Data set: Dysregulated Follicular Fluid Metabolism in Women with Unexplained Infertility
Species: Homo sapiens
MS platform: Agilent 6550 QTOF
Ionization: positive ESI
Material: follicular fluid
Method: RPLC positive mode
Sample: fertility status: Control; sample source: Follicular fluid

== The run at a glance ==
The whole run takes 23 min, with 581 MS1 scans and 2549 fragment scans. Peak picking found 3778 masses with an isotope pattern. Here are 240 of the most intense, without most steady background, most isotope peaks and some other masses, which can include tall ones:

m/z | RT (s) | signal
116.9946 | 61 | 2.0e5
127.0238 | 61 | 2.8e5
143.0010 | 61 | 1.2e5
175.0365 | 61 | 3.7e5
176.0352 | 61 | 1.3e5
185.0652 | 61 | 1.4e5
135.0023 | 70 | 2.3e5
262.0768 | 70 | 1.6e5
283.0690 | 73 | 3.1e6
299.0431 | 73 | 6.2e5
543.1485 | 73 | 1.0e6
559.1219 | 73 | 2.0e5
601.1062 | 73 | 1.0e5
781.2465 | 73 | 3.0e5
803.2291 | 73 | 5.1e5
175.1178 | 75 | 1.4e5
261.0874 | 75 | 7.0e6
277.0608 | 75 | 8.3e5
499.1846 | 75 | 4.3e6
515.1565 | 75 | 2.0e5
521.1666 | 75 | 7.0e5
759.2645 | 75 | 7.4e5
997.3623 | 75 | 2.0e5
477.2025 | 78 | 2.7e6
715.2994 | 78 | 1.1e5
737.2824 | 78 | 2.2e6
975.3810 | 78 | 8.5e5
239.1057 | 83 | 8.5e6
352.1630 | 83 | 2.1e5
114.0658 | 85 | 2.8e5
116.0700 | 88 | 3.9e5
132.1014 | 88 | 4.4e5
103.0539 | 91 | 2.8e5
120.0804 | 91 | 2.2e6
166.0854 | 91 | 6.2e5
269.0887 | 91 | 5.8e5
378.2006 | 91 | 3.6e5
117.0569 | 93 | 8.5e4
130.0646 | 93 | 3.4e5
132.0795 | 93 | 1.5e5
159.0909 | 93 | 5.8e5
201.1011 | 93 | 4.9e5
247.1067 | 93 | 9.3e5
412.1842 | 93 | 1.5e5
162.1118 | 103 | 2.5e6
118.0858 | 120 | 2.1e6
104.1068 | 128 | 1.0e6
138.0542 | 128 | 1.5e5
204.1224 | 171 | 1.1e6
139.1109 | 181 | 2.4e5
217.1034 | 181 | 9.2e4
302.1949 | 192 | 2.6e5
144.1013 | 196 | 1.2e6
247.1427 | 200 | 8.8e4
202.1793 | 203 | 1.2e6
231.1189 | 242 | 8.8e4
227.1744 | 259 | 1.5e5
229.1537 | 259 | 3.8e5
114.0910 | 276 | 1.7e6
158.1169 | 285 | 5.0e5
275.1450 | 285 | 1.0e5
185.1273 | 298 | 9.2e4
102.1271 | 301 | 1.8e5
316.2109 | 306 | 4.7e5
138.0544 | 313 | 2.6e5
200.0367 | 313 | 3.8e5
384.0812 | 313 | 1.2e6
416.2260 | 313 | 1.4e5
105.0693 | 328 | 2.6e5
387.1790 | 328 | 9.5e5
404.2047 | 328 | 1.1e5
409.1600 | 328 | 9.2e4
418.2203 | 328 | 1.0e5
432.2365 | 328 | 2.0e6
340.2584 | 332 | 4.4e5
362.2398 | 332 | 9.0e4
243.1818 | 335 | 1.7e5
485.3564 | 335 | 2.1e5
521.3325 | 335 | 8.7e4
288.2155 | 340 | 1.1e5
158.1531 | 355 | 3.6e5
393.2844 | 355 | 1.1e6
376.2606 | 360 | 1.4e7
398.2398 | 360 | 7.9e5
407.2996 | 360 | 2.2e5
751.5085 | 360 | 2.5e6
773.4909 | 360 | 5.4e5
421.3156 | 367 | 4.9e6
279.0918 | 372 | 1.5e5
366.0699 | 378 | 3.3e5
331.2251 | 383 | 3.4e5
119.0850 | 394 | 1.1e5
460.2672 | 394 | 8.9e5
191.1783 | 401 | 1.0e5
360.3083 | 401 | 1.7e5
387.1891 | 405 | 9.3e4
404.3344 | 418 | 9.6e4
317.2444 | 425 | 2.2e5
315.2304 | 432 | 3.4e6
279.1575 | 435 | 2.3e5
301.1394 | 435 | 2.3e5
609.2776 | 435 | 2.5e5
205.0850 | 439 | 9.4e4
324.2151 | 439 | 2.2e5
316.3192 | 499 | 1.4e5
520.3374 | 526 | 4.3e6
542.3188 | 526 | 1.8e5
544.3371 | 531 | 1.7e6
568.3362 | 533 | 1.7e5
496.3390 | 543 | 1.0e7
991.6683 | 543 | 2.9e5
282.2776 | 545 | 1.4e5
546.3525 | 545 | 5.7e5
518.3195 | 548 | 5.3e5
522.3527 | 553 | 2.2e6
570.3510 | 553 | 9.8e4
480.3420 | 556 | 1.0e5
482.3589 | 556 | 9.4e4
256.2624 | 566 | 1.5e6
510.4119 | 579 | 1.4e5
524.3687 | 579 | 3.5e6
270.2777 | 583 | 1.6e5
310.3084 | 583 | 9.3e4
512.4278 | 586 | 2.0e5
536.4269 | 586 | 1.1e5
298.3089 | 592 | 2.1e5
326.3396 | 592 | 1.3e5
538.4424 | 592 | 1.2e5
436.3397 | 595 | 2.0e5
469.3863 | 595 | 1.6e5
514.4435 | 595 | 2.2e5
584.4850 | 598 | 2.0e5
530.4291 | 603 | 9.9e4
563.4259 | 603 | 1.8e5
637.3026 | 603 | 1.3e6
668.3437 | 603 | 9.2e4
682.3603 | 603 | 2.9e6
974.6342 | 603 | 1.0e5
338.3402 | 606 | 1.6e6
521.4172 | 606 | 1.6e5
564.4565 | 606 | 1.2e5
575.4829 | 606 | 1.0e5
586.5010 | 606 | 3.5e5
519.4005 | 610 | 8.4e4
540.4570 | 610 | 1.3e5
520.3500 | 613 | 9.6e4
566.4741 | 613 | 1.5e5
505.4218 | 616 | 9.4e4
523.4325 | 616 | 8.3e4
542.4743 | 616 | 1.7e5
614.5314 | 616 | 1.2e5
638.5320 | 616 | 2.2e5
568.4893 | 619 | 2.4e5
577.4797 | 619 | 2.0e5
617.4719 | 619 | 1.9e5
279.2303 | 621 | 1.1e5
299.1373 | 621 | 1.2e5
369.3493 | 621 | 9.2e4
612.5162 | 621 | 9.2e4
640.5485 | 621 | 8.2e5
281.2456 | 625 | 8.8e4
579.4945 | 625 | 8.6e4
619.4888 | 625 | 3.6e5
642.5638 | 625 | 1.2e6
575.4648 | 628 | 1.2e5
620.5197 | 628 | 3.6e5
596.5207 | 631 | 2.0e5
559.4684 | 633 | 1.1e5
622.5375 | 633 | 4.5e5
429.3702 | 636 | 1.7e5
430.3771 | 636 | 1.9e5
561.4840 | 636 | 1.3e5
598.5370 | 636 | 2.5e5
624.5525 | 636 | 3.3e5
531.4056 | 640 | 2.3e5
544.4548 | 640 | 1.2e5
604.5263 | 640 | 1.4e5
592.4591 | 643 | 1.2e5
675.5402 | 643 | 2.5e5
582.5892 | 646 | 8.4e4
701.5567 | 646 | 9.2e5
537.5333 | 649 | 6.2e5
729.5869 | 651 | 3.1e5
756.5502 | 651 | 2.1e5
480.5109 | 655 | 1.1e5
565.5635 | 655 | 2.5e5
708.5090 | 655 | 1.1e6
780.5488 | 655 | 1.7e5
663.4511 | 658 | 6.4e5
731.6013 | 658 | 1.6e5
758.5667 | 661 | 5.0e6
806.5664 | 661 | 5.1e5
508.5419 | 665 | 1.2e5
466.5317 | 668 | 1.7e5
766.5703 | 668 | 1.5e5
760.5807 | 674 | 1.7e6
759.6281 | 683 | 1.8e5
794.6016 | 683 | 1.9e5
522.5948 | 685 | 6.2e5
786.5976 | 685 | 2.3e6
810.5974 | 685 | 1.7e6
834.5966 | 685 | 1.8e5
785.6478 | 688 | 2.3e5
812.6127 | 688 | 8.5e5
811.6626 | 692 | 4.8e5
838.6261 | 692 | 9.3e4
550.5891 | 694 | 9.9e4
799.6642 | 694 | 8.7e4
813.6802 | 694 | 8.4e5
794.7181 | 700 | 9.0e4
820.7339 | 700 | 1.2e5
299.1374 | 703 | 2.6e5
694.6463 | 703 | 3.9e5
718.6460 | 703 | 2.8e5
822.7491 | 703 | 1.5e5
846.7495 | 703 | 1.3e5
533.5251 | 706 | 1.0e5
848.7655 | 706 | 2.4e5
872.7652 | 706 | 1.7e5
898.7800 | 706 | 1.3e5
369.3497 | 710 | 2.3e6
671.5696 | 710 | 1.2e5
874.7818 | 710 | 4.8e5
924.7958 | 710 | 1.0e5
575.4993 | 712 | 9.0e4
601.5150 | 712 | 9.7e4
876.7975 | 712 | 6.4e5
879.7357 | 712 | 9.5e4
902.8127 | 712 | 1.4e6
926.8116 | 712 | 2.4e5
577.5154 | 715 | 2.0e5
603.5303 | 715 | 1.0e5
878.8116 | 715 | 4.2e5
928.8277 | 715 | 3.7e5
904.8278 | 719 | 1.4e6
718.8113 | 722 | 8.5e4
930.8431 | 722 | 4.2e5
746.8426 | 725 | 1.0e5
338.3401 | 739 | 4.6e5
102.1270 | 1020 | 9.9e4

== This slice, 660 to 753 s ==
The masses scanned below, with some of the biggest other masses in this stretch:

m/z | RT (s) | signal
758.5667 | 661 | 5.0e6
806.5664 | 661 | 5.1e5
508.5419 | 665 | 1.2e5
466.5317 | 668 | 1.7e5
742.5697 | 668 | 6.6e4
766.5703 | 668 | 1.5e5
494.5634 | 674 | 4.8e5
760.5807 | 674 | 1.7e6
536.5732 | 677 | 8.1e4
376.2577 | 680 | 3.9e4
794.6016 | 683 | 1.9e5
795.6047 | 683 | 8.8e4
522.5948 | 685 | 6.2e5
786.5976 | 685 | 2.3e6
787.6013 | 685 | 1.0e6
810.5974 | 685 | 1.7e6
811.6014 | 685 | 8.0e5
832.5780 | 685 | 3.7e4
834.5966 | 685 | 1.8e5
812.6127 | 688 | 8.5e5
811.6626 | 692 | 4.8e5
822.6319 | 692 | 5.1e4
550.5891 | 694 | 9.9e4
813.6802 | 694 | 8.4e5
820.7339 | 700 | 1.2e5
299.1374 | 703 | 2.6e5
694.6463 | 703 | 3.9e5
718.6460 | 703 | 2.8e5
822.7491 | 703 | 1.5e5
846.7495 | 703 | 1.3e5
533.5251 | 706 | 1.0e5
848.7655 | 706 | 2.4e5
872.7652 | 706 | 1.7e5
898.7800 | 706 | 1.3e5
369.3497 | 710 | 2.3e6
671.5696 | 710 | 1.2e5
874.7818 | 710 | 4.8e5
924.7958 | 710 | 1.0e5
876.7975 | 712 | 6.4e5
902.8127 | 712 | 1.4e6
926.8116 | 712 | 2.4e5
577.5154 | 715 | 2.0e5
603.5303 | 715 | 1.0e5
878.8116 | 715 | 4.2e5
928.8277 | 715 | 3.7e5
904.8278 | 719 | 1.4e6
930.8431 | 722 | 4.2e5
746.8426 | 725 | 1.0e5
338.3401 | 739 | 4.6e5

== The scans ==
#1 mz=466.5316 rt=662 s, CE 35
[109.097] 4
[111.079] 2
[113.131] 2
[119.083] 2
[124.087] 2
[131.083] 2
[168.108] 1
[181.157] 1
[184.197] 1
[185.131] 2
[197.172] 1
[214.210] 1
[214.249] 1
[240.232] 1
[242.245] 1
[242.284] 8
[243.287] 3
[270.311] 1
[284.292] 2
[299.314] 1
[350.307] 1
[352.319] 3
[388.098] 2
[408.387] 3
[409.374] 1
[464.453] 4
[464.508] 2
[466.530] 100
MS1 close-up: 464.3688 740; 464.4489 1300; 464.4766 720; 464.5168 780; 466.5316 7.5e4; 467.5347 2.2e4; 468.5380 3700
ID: Ion formula probably C32H68N+.

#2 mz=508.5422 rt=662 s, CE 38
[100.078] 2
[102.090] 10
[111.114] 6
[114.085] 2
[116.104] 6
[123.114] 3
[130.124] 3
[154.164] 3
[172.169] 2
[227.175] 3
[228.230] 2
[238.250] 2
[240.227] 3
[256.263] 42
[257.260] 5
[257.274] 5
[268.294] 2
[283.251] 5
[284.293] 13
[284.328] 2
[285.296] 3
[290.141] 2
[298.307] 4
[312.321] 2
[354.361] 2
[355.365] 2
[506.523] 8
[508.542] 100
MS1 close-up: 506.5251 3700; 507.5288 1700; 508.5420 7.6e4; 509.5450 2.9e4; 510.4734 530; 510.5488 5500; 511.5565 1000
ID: Likely formula C34H69NO ([M+H]+, ion C34H70NO+).

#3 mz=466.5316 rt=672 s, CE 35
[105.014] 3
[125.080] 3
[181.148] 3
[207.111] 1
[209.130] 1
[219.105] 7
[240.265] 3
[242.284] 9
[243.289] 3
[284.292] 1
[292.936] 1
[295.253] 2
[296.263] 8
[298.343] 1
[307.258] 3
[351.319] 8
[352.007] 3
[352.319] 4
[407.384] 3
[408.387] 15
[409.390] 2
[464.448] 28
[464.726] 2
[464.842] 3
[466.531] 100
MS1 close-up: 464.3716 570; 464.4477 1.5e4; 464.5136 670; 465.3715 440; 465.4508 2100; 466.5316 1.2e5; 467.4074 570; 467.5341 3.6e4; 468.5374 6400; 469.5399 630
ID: Ion formula probably C32H68N+. This scan alone may not settle the call.

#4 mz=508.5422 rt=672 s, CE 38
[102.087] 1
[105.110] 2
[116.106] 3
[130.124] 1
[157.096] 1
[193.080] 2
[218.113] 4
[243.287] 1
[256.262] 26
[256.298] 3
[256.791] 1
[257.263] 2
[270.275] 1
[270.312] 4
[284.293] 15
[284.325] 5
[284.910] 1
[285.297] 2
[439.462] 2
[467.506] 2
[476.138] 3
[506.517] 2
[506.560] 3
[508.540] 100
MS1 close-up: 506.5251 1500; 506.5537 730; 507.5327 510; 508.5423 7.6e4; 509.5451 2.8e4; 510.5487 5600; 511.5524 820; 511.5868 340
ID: [M+H]+ of C34H69NO; a weak lead is N-octadecylhexadecanamide, CCCCCCCCCCCCCCCCCCNC(=O)CCCCCCCCCCCCCCC or something close to it.
Peak assignments: 508.540: C34H70NO+ (precursor) | 284.293: C18H38NO+ | 256.298: C17H38N+ | 256.262: C16H34NO+ | 116.106: C6H14NO+

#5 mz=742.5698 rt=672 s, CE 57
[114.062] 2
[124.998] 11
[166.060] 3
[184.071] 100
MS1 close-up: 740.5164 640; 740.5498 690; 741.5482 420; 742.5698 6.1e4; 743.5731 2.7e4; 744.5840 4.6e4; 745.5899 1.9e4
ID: Likely formula C42H80NO7P ([M+H]+, ion C42H81NO7P+). Likely class: Glycerophospholipids.
Peak assignments: 184.071: C5H15NO4P+ | 124.998: C2H6O4P+

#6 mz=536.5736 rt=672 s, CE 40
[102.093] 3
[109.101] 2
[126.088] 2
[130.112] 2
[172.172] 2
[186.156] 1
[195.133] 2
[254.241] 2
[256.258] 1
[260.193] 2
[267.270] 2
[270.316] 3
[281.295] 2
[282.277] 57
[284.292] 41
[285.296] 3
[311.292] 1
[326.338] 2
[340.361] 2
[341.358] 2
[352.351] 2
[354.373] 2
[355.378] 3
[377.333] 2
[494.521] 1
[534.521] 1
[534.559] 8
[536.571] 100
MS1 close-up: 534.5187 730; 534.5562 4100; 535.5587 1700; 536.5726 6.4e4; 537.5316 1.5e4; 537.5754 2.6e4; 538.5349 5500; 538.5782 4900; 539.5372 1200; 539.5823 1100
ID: [M+H]+ of C36H73NO; a weak lead is N-octadecyloctadecanamide, CCCCCCCCCCCCCCCCCCNC(=O)CCCCCCCCCCCCCCCCC or something close to it. Likely class: Fatty Acyls.
Peak assignments: 536.571: C36H74NO+ (precursor) | 284.292: C18H38NO+ | 282.277: C18H36NO+ | 109.101: C8H13+

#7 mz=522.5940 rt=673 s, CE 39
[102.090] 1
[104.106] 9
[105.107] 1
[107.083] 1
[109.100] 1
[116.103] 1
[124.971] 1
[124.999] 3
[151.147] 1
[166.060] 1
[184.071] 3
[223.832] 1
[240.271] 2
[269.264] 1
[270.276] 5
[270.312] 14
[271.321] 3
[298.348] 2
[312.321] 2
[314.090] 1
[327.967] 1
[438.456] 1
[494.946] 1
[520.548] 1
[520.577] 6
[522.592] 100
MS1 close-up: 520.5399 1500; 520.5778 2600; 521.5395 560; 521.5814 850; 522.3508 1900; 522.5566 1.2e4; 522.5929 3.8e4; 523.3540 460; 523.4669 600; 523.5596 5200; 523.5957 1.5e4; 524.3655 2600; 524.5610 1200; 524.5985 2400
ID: Ion formula probably C36H76N+.

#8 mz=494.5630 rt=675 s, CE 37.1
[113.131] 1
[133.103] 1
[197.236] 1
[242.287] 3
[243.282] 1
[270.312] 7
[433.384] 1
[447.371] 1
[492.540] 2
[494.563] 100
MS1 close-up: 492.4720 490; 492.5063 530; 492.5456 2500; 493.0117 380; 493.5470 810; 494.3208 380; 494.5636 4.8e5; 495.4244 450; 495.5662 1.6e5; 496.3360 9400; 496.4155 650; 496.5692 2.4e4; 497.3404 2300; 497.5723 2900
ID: Ion formula probably C34H72N+. This scan alone may not settle the call.

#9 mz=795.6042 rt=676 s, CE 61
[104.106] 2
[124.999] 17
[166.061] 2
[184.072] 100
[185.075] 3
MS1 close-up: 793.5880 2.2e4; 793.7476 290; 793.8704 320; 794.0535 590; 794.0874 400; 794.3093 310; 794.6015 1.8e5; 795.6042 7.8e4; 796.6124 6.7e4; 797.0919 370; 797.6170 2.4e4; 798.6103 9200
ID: Likely the lipid PC O-38:5 (C46H84NO7P, [M+H]+). The selected precursor is its M+1 isotope peak.

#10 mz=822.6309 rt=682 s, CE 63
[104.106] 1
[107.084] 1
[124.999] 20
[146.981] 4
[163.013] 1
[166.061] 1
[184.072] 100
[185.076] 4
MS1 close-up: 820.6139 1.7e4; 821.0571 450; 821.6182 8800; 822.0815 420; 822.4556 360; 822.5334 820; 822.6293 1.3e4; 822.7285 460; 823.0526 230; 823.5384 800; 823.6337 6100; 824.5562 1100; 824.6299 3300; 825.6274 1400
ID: Likely formula C48H88NO7P ([M+H]+, ion C48H89NO7P+). Likely class: Glycerophospholipids.
Peak assignments: 184.072: C5H15NO4P+ | 124.999: C2H6O4P+

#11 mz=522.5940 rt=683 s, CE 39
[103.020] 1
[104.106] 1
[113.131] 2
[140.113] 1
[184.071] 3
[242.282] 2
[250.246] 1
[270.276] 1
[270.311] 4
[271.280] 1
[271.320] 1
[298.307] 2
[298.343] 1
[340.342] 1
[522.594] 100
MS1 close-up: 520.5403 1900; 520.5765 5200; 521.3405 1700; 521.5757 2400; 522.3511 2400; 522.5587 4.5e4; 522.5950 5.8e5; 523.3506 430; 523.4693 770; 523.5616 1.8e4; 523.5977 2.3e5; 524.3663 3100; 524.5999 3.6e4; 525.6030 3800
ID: Fragments with one fitting formula: 113.131 C8H17+, 104.106 C5H14NO+. Commonly read as 104.106 (choline), though other structures fit. No confident formula. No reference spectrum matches.

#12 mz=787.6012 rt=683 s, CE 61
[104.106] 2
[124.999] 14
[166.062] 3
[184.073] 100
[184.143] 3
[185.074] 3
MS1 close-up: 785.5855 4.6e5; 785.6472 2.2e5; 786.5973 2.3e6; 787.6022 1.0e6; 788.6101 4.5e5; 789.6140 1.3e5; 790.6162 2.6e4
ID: Ion formula probably C44H85NO8P+. Likely class: Glycerophospholipids. The selected precursor is its M+1 isotope peak.

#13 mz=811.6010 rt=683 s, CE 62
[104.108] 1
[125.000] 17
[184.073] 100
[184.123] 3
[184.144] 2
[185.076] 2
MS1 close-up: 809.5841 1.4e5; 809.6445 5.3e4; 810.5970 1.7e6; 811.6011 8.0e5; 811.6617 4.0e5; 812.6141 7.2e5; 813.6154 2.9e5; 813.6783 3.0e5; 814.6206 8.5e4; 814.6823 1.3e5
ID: Likely the lipid PC 38:4 (C46H84NO8P, [M+H]+). The selected precursor is its M+1 isotope peak.

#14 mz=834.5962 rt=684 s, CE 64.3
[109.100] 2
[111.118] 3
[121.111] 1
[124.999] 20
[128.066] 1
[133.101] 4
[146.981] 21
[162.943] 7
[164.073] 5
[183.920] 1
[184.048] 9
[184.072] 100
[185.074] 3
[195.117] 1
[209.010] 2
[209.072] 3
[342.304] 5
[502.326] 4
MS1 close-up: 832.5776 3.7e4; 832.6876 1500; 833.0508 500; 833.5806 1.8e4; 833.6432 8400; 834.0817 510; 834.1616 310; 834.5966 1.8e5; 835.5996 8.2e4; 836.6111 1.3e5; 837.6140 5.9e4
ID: Likely the lipid PC 40:6 (C48H84NO8P, [M+H]+).
Peak assignments: 502.326: C26H49NO6P+ | 184.072: C5H15NO4P+ | 124.999: C2H6O4P+

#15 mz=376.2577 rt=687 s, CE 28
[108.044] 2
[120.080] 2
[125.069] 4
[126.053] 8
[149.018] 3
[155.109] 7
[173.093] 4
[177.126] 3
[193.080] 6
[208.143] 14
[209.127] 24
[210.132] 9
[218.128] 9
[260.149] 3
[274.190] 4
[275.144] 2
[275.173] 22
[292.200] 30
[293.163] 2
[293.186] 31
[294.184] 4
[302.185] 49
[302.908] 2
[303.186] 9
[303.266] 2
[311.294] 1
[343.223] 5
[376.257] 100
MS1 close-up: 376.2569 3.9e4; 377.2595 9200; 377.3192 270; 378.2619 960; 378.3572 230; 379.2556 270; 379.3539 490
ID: Tentatively CC(C)(C)C(=O)Nc1cc(NC(=O)C(C)(C)C)cc(NC(=O)C(C)(C)C)c1 (C21H33N3O3, [M+H]+). Likely class: Benzene and substituted derivatives.
Peak assignments: 376.257: C21H34N3O3+ (precursor) | 302.185: C19H26O3+• | 293.186: C19H23N3+• | 292.200: C16H26N3O2+ | 275.173: C16H23N2O2+ | 274.190: C16H24N3O+ | 218.128: C14H18O2+• | 209.127: C11H17N2O2+ | 208.143: C11H18N3O+ | 177.126: C12H17O+ | 126.053: C6H8NO2+ | 125.069: C6H9N2O+ | 120.080: C8H10N+ | 108.044: C6H6NO+
Chance of each structure for C21H33N3O3 [M+H]+: 0.50 CC(C)(C)C(=O)Nc1cc(NC(=O)C(C)(C)C)cc(NC(=O)C(C)(C)C)c1 | 0.50 something else

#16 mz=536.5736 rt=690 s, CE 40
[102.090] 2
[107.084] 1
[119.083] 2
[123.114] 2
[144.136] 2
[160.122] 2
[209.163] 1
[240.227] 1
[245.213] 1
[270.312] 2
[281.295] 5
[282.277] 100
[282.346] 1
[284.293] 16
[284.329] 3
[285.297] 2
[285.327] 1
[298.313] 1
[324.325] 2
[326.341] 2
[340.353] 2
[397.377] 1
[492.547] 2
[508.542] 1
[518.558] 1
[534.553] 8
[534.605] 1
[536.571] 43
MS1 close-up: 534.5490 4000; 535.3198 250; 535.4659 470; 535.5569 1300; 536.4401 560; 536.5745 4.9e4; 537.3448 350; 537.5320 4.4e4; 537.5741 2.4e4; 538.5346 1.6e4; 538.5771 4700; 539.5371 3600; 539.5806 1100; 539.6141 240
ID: Ion formula probably C36H74NO+. The call may need more than this one scan.
Peak assignments: 536.571: C36H74NO+ (precursor) | 284.293: C18H38NO+ | 282.277: C18H36NO+
Chance of each structure for C36H73NO [M+H]+: 0.41 N-octadecyloctadecanamide, CCCCCCCCCCCCCCCCCCNC(=O)CCCCCCCCCCCCCCCCC | 0.03 16-methyl-N-(16-methylheptadecyl)heptadecanamide, CC(C)CCCCCCCCCCCCCCCNC(=O)CCCCCCCCCCCCCCC(C)C | 0.56 something else

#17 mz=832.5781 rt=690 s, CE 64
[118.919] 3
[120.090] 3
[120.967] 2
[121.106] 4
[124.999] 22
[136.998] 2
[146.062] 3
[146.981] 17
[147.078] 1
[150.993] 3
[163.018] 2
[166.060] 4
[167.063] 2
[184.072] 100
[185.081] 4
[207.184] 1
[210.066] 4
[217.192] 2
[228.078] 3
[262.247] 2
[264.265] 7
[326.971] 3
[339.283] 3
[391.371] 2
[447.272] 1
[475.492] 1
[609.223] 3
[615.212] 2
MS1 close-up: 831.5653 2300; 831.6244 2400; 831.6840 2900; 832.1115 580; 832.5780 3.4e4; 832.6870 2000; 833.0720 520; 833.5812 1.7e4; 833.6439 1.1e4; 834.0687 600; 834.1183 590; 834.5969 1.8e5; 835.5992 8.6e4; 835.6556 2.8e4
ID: Composition C46H84NNaO8P+; not identified further. This ion alone may not settle the call.
Peak assignments: 146.981: C2H5NaO4P+

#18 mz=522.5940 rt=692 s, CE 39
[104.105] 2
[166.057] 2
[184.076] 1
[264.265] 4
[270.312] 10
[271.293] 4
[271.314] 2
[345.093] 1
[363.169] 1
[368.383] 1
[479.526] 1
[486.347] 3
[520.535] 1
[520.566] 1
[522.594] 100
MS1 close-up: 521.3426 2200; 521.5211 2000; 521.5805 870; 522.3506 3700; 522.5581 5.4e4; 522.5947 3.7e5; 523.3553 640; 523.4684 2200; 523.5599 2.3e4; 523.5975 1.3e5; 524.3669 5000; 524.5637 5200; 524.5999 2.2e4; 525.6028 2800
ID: Ion formula probably C36H76N+.

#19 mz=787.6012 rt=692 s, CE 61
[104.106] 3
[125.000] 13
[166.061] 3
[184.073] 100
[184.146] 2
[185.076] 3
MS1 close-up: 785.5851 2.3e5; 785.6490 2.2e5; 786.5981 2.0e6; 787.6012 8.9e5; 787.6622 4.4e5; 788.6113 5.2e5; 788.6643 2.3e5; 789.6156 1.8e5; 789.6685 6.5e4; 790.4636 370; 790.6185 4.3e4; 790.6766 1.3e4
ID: Composition C44H85NO8P+; not identified further. The selected precursor is its M+1 isotope peak.

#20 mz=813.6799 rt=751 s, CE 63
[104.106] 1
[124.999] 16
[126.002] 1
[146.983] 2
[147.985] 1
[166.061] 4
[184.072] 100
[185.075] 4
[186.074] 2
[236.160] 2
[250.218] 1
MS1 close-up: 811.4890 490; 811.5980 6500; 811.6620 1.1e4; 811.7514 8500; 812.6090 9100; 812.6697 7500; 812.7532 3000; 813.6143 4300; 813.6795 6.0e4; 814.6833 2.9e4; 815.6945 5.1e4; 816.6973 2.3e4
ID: [M+H]+ of SM 42:2;O2, C47H93N2O6P.
Peak assignments: 184.072: C5H15NO4P+ | 124.999: C2H6O4P+

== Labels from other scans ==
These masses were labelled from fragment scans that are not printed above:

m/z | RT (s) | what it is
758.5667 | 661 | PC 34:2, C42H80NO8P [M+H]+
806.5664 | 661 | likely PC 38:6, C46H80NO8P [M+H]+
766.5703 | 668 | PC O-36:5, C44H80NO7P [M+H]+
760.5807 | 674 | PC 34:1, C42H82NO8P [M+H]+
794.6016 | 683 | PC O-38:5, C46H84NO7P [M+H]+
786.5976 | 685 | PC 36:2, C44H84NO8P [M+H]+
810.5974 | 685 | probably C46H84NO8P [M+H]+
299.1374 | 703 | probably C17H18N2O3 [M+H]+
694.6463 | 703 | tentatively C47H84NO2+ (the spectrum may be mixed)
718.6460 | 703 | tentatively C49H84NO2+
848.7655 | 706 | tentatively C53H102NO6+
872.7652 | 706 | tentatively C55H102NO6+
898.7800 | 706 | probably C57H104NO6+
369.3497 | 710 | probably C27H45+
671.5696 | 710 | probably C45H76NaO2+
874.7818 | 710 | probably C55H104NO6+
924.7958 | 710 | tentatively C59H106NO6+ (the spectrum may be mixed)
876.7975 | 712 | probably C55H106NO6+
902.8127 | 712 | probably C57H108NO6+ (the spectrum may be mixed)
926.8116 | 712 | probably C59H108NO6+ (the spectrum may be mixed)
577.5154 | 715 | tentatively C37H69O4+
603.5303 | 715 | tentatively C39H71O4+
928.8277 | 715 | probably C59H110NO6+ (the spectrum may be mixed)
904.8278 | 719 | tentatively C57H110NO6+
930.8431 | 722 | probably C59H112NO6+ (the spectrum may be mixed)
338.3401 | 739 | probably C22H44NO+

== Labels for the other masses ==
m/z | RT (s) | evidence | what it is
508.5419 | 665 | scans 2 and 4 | tentatively N-octadecylhexadecanamide or an isomer, C34H69NO [M+H]+
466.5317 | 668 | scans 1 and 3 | tentatively C32H68N+
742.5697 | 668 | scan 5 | probably C42H80NO7P [M+H]+
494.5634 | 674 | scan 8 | tentatively C34H72N+
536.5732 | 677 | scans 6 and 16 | tentatively N-octadecyloctadecanamide or an isomer, C36H73NO [M+H]+, usually a lab contaminant
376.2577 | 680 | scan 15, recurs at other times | tentatively CC(C)(C)C(=O)Nc1cc(NC(=O)C(C)(C)C)cc(NC(=O)C(C)(C)C)c1, C21H33N3O3 [M+H]+, usually a lab contaminant (perhaps background, or a peak's tail)
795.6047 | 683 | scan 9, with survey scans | probably an isotope peak of 794.6016
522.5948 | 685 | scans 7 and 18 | tentatively C36H76N+
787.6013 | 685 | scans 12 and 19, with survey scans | probably an isotope peak of 786.5976
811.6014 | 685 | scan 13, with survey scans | probably an isotope peak of 810.5974
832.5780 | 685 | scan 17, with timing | probably [M+Na]+ of the molecule that gives 810.5974 (C46H84NO8P)
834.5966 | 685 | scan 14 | likely PC 40:6, C48H84NO8P [M+H]+
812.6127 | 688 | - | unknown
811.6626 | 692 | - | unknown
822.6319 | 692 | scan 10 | probably C48H88NO7P [M+H]+
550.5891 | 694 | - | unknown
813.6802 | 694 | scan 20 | SM 42:2;O2, C47H93N2O6P [M+H]+
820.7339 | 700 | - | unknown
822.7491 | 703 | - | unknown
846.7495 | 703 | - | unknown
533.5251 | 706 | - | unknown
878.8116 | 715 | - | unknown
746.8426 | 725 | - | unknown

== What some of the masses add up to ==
- At 685 s, 2 masses probably come from one molecule, C46H84NO8P: 810.5974 [M+H]+ and 832.5780 [M+Na]+.